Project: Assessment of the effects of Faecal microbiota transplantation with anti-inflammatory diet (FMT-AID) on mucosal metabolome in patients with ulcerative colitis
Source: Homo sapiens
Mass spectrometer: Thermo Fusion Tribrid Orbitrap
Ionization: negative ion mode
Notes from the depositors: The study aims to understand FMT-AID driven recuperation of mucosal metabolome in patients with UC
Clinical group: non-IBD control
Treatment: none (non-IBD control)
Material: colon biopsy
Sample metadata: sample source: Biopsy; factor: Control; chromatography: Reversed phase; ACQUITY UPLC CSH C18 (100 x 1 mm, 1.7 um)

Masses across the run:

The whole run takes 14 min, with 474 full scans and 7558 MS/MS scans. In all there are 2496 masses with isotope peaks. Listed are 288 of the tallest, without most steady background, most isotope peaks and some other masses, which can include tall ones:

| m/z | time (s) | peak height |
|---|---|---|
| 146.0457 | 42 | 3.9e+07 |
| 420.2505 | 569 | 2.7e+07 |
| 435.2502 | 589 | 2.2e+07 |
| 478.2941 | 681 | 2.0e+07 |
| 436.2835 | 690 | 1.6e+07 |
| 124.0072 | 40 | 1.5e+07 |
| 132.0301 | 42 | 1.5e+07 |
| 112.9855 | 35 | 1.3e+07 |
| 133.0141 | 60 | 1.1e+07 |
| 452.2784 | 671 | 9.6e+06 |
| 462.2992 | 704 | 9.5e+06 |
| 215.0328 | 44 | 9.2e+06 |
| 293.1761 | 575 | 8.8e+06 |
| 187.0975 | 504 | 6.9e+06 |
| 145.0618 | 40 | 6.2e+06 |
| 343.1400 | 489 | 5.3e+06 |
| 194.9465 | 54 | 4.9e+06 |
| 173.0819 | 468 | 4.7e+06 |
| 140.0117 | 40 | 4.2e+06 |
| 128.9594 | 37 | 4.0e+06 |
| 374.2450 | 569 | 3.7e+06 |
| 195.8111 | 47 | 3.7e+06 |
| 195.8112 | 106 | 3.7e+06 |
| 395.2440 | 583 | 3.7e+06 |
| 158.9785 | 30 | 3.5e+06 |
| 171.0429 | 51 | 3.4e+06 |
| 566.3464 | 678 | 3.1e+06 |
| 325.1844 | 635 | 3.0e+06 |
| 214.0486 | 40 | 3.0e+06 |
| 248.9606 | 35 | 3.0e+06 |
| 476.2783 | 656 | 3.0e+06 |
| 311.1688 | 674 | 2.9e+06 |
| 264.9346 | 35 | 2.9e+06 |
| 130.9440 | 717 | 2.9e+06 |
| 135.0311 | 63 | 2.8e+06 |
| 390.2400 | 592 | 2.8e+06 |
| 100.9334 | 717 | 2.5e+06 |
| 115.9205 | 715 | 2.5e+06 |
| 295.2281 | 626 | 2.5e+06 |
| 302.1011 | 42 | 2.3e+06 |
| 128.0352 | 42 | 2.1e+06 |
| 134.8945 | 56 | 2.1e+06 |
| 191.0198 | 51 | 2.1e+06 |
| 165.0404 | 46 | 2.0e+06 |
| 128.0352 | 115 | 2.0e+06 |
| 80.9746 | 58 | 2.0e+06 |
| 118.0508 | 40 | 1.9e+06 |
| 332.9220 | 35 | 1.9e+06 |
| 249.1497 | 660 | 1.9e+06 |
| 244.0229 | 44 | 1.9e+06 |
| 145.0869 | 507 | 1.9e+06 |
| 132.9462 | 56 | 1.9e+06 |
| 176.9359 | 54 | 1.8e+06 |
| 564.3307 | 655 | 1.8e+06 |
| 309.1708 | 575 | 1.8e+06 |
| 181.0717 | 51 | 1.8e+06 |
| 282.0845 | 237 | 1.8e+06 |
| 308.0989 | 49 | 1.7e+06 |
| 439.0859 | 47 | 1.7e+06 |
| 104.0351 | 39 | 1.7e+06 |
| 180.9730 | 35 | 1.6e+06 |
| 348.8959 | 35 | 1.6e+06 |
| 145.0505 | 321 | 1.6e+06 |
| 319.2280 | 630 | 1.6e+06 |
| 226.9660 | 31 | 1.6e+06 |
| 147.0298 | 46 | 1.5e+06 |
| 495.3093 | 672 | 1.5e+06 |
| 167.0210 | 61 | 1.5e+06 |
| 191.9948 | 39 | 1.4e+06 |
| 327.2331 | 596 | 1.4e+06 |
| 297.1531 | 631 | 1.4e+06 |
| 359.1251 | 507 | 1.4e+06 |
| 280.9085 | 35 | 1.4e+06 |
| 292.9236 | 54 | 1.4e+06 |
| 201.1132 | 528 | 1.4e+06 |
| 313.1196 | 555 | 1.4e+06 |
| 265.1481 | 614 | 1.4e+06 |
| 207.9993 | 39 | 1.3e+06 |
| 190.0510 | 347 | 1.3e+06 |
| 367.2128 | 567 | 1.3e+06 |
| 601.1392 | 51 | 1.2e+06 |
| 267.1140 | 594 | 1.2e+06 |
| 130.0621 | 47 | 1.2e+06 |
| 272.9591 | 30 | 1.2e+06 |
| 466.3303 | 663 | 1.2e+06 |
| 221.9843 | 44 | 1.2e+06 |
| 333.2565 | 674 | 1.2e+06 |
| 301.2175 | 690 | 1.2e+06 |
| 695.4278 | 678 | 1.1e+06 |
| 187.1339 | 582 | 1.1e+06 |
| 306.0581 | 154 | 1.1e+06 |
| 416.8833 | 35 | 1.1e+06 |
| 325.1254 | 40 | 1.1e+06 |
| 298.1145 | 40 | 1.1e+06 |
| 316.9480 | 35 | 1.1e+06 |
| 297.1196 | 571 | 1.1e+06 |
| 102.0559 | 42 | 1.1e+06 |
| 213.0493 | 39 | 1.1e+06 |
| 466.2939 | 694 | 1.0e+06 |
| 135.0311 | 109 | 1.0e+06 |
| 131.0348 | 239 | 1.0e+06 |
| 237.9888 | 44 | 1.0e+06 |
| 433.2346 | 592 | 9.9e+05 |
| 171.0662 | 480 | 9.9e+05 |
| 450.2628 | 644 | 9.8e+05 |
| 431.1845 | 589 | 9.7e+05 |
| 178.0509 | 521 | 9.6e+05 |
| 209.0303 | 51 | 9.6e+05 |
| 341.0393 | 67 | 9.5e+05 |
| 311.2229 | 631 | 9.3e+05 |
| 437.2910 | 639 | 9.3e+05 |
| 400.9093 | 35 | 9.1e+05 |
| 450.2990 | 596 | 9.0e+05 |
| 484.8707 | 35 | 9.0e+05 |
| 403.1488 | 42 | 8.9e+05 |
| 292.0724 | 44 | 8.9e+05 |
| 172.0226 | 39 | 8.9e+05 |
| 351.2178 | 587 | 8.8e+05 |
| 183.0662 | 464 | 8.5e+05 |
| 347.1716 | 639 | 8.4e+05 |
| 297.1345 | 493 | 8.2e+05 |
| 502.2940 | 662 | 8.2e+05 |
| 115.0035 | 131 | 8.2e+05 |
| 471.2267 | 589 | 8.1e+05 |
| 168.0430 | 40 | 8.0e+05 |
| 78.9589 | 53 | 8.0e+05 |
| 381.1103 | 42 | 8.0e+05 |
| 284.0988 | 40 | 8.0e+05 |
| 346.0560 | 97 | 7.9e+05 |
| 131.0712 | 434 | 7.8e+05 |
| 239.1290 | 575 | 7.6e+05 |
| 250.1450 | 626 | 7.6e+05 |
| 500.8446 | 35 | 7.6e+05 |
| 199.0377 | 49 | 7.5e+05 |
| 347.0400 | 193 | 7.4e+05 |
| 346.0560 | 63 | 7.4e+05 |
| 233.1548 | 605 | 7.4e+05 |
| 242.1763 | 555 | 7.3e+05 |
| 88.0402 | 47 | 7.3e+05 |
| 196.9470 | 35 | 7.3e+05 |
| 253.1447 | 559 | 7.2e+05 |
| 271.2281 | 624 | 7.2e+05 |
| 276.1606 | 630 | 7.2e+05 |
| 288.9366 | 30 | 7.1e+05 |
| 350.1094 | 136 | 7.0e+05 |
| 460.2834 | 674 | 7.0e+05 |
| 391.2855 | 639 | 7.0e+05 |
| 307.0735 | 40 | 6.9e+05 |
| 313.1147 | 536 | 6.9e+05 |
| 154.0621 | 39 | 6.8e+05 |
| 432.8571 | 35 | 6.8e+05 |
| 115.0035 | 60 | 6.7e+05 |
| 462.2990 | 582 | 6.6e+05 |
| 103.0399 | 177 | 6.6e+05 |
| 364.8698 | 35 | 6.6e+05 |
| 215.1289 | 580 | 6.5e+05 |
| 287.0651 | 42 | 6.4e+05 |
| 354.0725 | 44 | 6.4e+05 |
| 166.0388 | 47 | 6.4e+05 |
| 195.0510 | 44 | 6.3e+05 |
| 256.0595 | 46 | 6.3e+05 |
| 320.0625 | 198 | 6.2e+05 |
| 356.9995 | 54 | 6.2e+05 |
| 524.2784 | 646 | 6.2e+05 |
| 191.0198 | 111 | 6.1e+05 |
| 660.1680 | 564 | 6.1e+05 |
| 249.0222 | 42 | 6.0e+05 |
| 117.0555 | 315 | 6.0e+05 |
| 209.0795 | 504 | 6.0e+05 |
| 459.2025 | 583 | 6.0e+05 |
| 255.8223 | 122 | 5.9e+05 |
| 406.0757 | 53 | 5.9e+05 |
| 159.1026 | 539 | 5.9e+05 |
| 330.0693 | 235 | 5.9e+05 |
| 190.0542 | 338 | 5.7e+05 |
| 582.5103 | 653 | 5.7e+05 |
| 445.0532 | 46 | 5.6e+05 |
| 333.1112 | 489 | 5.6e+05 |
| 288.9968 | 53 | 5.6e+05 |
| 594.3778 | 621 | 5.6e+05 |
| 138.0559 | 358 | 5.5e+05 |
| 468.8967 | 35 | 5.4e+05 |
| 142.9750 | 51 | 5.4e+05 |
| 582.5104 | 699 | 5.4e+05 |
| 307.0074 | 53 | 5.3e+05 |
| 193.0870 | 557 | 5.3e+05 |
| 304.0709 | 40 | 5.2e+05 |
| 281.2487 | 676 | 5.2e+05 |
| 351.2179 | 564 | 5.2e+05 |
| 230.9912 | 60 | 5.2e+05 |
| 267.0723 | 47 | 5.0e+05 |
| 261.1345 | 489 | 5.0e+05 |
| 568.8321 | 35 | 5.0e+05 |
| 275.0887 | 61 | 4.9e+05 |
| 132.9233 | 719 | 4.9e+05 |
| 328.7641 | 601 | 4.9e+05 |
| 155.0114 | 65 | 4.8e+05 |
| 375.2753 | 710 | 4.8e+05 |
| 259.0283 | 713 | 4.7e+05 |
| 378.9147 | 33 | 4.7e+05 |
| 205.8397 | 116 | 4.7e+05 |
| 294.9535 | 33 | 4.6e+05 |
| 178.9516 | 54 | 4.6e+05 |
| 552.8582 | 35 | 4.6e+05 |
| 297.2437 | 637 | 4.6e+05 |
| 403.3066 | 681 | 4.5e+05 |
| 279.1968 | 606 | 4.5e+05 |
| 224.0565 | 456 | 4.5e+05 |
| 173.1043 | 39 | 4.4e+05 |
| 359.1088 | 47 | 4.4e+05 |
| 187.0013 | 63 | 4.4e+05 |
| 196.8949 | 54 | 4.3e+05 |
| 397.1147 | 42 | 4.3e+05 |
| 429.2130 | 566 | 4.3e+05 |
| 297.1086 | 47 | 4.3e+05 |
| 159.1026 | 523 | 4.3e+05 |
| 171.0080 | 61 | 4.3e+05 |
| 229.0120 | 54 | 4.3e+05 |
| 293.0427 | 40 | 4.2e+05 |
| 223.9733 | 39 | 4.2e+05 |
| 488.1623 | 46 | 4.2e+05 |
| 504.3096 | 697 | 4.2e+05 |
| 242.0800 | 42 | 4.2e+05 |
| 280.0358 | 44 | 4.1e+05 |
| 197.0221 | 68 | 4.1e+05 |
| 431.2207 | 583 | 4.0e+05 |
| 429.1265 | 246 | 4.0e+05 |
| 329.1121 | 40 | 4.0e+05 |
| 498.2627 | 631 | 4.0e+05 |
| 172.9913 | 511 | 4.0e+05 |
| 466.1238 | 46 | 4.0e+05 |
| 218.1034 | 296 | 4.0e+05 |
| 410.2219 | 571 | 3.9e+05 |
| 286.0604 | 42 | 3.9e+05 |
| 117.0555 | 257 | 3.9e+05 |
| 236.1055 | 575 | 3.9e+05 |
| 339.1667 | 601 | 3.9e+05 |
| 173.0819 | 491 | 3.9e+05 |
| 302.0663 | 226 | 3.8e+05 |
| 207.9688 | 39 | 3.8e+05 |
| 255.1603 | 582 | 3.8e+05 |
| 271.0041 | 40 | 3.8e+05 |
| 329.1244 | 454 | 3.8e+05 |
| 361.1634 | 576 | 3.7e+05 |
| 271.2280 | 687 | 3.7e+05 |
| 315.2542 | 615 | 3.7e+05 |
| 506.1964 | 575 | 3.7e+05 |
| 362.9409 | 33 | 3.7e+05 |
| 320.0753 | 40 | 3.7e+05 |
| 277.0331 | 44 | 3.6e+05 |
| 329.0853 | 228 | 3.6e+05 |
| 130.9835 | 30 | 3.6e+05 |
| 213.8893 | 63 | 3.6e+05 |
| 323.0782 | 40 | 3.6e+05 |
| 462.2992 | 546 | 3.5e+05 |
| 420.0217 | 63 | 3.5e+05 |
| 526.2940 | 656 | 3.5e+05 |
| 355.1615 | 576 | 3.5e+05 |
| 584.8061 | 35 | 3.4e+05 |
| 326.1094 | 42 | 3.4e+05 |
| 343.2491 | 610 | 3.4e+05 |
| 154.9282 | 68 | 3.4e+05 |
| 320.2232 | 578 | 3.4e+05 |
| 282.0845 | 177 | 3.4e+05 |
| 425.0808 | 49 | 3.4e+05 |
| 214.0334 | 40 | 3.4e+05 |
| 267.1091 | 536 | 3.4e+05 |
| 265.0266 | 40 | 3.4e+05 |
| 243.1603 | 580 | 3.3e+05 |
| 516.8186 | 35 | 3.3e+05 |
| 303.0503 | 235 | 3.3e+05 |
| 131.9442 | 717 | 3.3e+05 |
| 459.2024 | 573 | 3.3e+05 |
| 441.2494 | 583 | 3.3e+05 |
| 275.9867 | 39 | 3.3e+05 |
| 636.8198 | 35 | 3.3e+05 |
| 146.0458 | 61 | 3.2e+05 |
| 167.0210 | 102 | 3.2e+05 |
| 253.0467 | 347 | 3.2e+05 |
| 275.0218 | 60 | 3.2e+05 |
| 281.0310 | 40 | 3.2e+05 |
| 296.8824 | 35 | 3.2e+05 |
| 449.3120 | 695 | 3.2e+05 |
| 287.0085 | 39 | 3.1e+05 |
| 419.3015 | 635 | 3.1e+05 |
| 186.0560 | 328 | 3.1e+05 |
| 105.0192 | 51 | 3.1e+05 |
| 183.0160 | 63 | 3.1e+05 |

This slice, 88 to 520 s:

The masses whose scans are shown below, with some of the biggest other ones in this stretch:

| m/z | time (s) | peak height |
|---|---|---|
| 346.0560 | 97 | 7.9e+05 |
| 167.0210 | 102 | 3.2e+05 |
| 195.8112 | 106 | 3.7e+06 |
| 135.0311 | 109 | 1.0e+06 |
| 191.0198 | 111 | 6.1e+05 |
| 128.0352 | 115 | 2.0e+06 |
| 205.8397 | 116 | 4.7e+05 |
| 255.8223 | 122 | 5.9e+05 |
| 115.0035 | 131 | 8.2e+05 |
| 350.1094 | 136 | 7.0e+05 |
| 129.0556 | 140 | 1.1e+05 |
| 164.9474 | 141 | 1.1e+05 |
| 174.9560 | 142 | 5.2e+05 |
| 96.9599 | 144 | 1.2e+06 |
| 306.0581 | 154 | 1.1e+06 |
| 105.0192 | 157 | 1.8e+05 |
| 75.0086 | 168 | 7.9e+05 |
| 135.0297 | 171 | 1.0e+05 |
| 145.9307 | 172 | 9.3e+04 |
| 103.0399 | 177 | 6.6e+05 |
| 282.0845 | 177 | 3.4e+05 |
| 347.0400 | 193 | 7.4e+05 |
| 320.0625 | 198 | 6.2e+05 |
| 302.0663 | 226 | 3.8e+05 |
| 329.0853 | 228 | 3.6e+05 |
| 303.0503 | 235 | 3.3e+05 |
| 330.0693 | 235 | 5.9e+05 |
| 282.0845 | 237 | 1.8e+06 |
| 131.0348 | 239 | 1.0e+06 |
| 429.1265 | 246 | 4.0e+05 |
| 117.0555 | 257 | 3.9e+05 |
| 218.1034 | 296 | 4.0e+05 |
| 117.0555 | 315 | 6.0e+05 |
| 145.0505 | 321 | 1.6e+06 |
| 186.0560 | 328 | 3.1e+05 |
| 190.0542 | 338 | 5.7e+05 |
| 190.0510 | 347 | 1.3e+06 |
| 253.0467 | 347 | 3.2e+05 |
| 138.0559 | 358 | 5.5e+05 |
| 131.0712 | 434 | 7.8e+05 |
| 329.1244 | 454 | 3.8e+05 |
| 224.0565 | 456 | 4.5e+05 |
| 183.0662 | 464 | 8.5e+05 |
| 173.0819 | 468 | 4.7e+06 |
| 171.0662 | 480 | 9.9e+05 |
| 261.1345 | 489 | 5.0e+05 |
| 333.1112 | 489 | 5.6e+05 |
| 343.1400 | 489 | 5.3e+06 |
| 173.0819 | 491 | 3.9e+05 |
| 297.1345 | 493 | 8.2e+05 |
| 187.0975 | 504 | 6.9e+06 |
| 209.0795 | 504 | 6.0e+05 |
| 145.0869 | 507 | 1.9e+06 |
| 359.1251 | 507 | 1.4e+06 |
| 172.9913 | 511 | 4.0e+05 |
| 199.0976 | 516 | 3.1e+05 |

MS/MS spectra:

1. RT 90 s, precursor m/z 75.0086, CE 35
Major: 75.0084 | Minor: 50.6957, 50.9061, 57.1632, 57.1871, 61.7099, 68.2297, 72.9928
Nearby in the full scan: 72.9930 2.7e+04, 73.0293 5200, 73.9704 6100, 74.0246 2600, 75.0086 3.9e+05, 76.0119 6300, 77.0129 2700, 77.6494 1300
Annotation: Ion formula C2H3O3-; adduct and structure open. A better scan would help confirm this.

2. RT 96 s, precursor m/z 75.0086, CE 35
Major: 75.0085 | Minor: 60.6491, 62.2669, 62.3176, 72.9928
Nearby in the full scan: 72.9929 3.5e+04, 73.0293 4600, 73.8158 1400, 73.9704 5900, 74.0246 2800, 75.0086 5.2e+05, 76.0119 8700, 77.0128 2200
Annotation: Ion formula C2H3O3-; adduct and structure open. A better scan would help confirm this.

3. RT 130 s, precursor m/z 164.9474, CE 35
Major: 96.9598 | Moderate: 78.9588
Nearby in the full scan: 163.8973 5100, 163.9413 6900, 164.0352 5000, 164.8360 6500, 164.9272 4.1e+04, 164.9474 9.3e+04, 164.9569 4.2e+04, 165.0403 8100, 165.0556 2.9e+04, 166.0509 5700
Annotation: Reads as inorganic or metal-containing ion. (p = 0.80) The spectrum may be mixed.

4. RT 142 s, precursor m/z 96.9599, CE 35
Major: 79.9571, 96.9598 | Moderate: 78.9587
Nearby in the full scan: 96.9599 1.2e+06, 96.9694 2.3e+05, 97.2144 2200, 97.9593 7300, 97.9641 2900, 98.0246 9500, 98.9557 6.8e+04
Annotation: Ion formula HO4S-; adduct and structure open. Possibly formed in the source. (p = 0.98)

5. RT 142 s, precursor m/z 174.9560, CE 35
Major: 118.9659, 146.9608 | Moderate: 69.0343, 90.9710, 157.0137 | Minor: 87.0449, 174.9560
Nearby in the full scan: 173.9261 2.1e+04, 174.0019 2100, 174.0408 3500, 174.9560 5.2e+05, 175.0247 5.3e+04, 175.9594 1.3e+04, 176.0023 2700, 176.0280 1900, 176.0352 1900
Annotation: Reads as calcium adduct ion (CaC3H3O6-). (p = 0.89)

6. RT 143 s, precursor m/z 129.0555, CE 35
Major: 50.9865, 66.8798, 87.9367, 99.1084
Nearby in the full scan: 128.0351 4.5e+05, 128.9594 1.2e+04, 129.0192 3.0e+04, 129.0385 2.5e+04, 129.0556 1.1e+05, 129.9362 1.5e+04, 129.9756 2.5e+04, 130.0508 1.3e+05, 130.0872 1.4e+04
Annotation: Ion formula C6H9O3-; adduct and structure open. A better scan would help confirm this. Much of the strong signal is not assigned to this ion.

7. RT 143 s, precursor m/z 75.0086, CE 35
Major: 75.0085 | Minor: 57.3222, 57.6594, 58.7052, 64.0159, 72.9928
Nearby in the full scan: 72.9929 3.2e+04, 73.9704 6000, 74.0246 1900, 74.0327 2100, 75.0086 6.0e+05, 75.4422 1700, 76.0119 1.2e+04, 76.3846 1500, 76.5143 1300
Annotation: Ion formula C2H3O3-; adduct and structure open. A better scan would help confirm this.

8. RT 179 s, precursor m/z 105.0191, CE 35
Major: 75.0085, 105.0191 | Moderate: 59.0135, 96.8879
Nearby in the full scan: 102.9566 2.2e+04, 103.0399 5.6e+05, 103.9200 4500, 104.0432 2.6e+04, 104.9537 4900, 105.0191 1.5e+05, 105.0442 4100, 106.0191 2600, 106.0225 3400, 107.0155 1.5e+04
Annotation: Ion formula C3H5O4-; adduct and structure open. (p = 0.92).
Assigned peaks:
  59.0135 C2H3O2- (loss of CH2O2)
  75.0085 C2H3O3- (loss of CH2O)
  105.0191 C3H5O4- (precursor)

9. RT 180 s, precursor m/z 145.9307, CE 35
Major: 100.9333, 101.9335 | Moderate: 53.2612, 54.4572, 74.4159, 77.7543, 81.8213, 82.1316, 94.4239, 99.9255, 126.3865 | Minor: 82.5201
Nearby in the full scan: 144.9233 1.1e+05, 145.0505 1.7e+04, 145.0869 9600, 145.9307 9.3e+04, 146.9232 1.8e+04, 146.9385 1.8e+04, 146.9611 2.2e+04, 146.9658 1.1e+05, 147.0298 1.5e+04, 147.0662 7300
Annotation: Reads as inorganic or metal-containing ion. (p = 0.80)

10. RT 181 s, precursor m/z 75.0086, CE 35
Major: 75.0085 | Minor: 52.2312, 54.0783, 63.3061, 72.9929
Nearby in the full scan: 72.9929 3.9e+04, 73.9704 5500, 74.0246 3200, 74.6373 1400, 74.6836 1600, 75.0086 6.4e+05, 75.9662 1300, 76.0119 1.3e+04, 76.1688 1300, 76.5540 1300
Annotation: Ion formula C2H3O3-; adduct and structure open. A better scan would help confirm this.

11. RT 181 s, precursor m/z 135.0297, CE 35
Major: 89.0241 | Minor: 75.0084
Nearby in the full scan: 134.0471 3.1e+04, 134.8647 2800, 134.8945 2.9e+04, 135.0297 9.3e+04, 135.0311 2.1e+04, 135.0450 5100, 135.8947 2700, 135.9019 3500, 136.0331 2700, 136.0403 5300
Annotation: Ion formula C4H7O5-; adduct and structure open. (p = 1.00).
Assigned peaks:
  75.0084 C2H3O3- (loss of C2H4O2)
  89.0241 C3H5O3- (loss of CH2O2)

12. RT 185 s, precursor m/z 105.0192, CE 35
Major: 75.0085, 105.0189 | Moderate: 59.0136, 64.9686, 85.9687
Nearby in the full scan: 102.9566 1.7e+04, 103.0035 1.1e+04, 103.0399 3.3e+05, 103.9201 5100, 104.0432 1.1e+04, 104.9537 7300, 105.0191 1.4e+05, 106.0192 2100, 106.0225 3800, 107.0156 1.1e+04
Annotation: Ion formula C3H5O4-; adduct and structure open. (p = 0.98).
Assigned peaks:
  59.0136 C2H3O2- (loss of CH2O2)
  75.0085 C2H3O3- (loss of CH2O)
  105.0189 C3H5O4- (precursor)

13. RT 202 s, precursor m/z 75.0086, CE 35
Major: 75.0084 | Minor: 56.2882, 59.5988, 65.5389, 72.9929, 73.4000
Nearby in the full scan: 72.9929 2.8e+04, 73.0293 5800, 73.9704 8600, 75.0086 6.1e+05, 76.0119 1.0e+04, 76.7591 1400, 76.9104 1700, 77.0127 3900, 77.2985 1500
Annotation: Ion formula C2H3O3-; adduct and structure open. A better scan would help confirm this.

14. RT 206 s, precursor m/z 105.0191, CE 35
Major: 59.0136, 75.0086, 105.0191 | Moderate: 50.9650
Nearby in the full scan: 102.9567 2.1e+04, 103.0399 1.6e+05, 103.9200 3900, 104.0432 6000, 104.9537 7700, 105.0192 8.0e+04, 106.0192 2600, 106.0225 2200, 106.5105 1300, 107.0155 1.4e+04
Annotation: Ion formula C3H5O4-; adduct and structure open. (p = 0.92).
Assigned peaks:
  59.0136 C2H3O2- (loss of CH2O2)
  75.0086 C2H3O3- (loss of CH2O)
  105.0191 C3H5O4- (precursor)

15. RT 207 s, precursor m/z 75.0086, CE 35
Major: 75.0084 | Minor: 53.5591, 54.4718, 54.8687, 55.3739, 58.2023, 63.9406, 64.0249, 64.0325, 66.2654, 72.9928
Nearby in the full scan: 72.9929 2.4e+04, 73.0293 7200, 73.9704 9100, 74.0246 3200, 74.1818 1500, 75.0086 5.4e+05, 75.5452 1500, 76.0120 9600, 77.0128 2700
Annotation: Tentative composition C2H3O3-.

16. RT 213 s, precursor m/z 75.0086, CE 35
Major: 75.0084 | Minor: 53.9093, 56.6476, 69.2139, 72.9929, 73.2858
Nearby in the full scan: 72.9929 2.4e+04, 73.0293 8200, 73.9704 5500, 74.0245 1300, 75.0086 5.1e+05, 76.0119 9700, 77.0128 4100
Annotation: Ion formula C2H3O3-; adduct and structure open. A better scan would help confirm this.

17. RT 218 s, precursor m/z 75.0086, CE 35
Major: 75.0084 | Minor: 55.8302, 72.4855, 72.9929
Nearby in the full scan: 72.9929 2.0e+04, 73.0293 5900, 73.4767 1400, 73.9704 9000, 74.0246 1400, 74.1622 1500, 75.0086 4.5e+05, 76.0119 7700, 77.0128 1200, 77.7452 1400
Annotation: Ion formula C2H3O3-; adduct and structure open. A better scan would help confirm this.

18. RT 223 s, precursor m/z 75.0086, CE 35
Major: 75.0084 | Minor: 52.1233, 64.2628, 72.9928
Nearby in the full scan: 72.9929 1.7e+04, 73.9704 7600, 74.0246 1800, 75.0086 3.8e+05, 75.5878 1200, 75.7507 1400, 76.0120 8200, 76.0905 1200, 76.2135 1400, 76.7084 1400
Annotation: Ion formula C2H3O3-; adduct and structure open. A better scan would help confirm this.

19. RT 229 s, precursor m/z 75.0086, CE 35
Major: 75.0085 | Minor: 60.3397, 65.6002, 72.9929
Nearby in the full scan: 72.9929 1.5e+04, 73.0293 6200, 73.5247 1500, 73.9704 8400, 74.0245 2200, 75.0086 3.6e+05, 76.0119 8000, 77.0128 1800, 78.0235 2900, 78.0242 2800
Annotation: Ion formula C2H3O3-; adduct and structure open. A better scan would help confirm this.

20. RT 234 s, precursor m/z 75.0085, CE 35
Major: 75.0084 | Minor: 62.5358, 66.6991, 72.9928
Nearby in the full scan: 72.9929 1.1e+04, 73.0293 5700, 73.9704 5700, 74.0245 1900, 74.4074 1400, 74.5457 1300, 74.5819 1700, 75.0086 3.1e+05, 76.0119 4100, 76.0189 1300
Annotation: Ion formula C2H3O3-; adduct and structure open. A better scan would help confirm this.

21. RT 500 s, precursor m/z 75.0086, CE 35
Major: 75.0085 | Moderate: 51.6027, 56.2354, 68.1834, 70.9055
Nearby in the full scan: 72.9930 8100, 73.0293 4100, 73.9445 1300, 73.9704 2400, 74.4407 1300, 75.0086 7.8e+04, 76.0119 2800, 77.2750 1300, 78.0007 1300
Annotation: Ion formula C2H3O3-; adduct and structure open. Possibly formed in the source.

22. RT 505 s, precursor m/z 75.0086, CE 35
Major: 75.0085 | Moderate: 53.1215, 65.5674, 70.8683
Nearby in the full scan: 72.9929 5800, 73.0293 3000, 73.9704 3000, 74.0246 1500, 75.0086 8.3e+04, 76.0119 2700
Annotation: Ion formula C2H3O3-; adduct and structure open. Possibly formed in the source.

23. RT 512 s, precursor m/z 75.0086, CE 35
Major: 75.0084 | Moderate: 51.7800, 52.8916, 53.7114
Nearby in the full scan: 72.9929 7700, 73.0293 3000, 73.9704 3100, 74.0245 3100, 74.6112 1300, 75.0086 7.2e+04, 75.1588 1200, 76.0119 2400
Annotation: Ion formula C2H3O3-; adduct and structure open. Possibly formed in the source.

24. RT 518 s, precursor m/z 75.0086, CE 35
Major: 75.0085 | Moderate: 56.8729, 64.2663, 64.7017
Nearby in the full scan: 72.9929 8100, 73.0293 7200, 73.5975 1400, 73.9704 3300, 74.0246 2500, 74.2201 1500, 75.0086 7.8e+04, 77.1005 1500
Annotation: Ion formula C2H3O3-; adduct and structure open. Possibly formed in the source.

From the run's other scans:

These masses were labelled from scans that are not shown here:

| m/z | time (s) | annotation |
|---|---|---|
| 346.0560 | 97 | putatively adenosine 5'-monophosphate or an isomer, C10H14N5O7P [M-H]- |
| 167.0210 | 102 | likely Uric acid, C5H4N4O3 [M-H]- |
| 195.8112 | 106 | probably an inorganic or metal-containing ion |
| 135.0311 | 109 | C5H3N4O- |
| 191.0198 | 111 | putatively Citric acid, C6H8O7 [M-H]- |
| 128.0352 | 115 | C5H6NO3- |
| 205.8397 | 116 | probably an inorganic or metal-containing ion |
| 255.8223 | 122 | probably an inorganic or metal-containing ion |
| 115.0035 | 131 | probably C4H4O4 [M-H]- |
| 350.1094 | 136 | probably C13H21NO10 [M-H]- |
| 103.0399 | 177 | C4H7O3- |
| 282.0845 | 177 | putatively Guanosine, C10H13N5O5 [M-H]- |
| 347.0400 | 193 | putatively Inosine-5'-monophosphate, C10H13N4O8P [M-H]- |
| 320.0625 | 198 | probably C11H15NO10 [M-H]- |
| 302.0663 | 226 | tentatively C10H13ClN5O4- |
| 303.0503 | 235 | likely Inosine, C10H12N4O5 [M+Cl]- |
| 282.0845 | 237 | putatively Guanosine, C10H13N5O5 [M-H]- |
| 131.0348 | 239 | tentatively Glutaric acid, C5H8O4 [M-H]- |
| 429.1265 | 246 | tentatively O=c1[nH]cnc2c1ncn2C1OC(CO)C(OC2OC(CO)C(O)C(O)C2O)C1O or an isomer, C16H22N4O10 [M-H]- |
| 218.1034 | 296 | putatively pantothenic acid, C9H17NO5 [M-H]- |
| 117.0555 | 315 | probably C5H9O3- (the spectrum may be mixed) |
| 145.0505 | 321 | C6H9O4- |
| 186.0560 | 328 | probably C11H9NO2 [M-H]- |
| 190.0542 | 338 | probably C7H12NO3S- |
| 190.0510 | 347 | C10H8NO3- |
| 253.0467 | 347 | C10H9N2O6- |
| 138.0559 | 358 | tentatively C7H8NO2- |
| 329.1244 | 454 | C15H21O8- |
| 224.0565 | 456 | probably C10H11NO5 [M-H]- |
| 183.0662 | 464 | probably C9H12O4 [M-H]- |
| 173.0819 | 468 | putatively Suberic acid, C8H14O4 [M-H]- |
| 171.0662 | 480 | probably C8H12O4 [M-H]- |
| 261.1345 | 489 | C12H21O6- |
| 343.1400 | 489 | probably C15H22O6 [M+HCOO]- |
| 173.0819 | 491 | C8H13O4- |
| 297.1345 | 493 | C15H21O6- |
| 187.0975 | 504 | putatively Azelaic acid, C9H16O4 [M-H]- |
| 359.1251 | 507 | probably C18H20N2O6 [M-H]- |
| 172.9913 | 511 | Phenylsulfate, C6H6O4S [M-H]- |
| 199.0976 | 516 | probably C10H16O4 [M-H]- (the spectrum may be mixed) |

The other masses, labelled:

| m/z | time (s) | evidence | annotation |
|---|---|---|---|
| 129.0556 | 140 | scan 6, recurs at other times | probably C6H9O3- (the spectrum may be mixed) (perhaps background, or a peak's tail) |
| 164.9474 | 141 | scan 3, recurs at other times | probably an inorganic or metal-containing ion (perhaps background, or a peak's tail) |
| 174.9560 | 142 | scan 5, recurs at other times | probably a calcium adduct ion (perhaps background, or a peak's tail) |
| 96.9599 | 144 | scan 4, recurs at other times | probably HO4S- (perhaps background, or a peak's tail) |
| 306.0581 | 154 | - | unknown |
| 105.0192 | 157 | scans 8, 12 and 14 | C3H5O4- |
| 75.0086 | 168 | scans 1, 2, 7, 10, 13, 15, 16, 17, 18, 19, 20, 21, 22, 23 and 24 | probably C2H3O3- |
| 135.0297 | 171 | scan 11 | C4H7O5- |
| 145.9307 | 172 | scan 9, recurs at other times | probably an inorganic or metal-containing ion (perhaps background, or a peak's tail) |
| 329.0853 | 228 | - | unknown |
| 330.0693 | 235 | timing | probably [M+NO3]- of the molecule that gives 303.0503 (likely Inosine) |
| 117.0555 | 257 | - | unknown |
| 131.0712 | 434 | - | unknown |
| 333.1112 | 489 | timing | probably [M+Cl]- of the molecule that gives 343.1400 (C15H22O6) |
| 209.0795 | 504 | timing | probably [M+Na-2H]- of the molecule that gives 187.0975 (putatively Azelaic acid) |
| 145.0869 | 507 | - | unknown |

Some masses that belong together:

- At 235 s, 2 masses probably come from one molecule, likely Inosine (C10H12N4O5): 303.0503 [M+Cl]- and 330.0693 [M+NO3]-.
- At 489 s, 2 masses probably come from one molecule, C15H22O6: 343.1400 [M+HCOO]- and 333.1112 [M+Cl]-.
- At 504 s, 2 masses probably come from one molecule, putatively Azelaic acid (C9H16O4): 187.0975 [M-H]- and 209.0795 [M+Na-2H]-.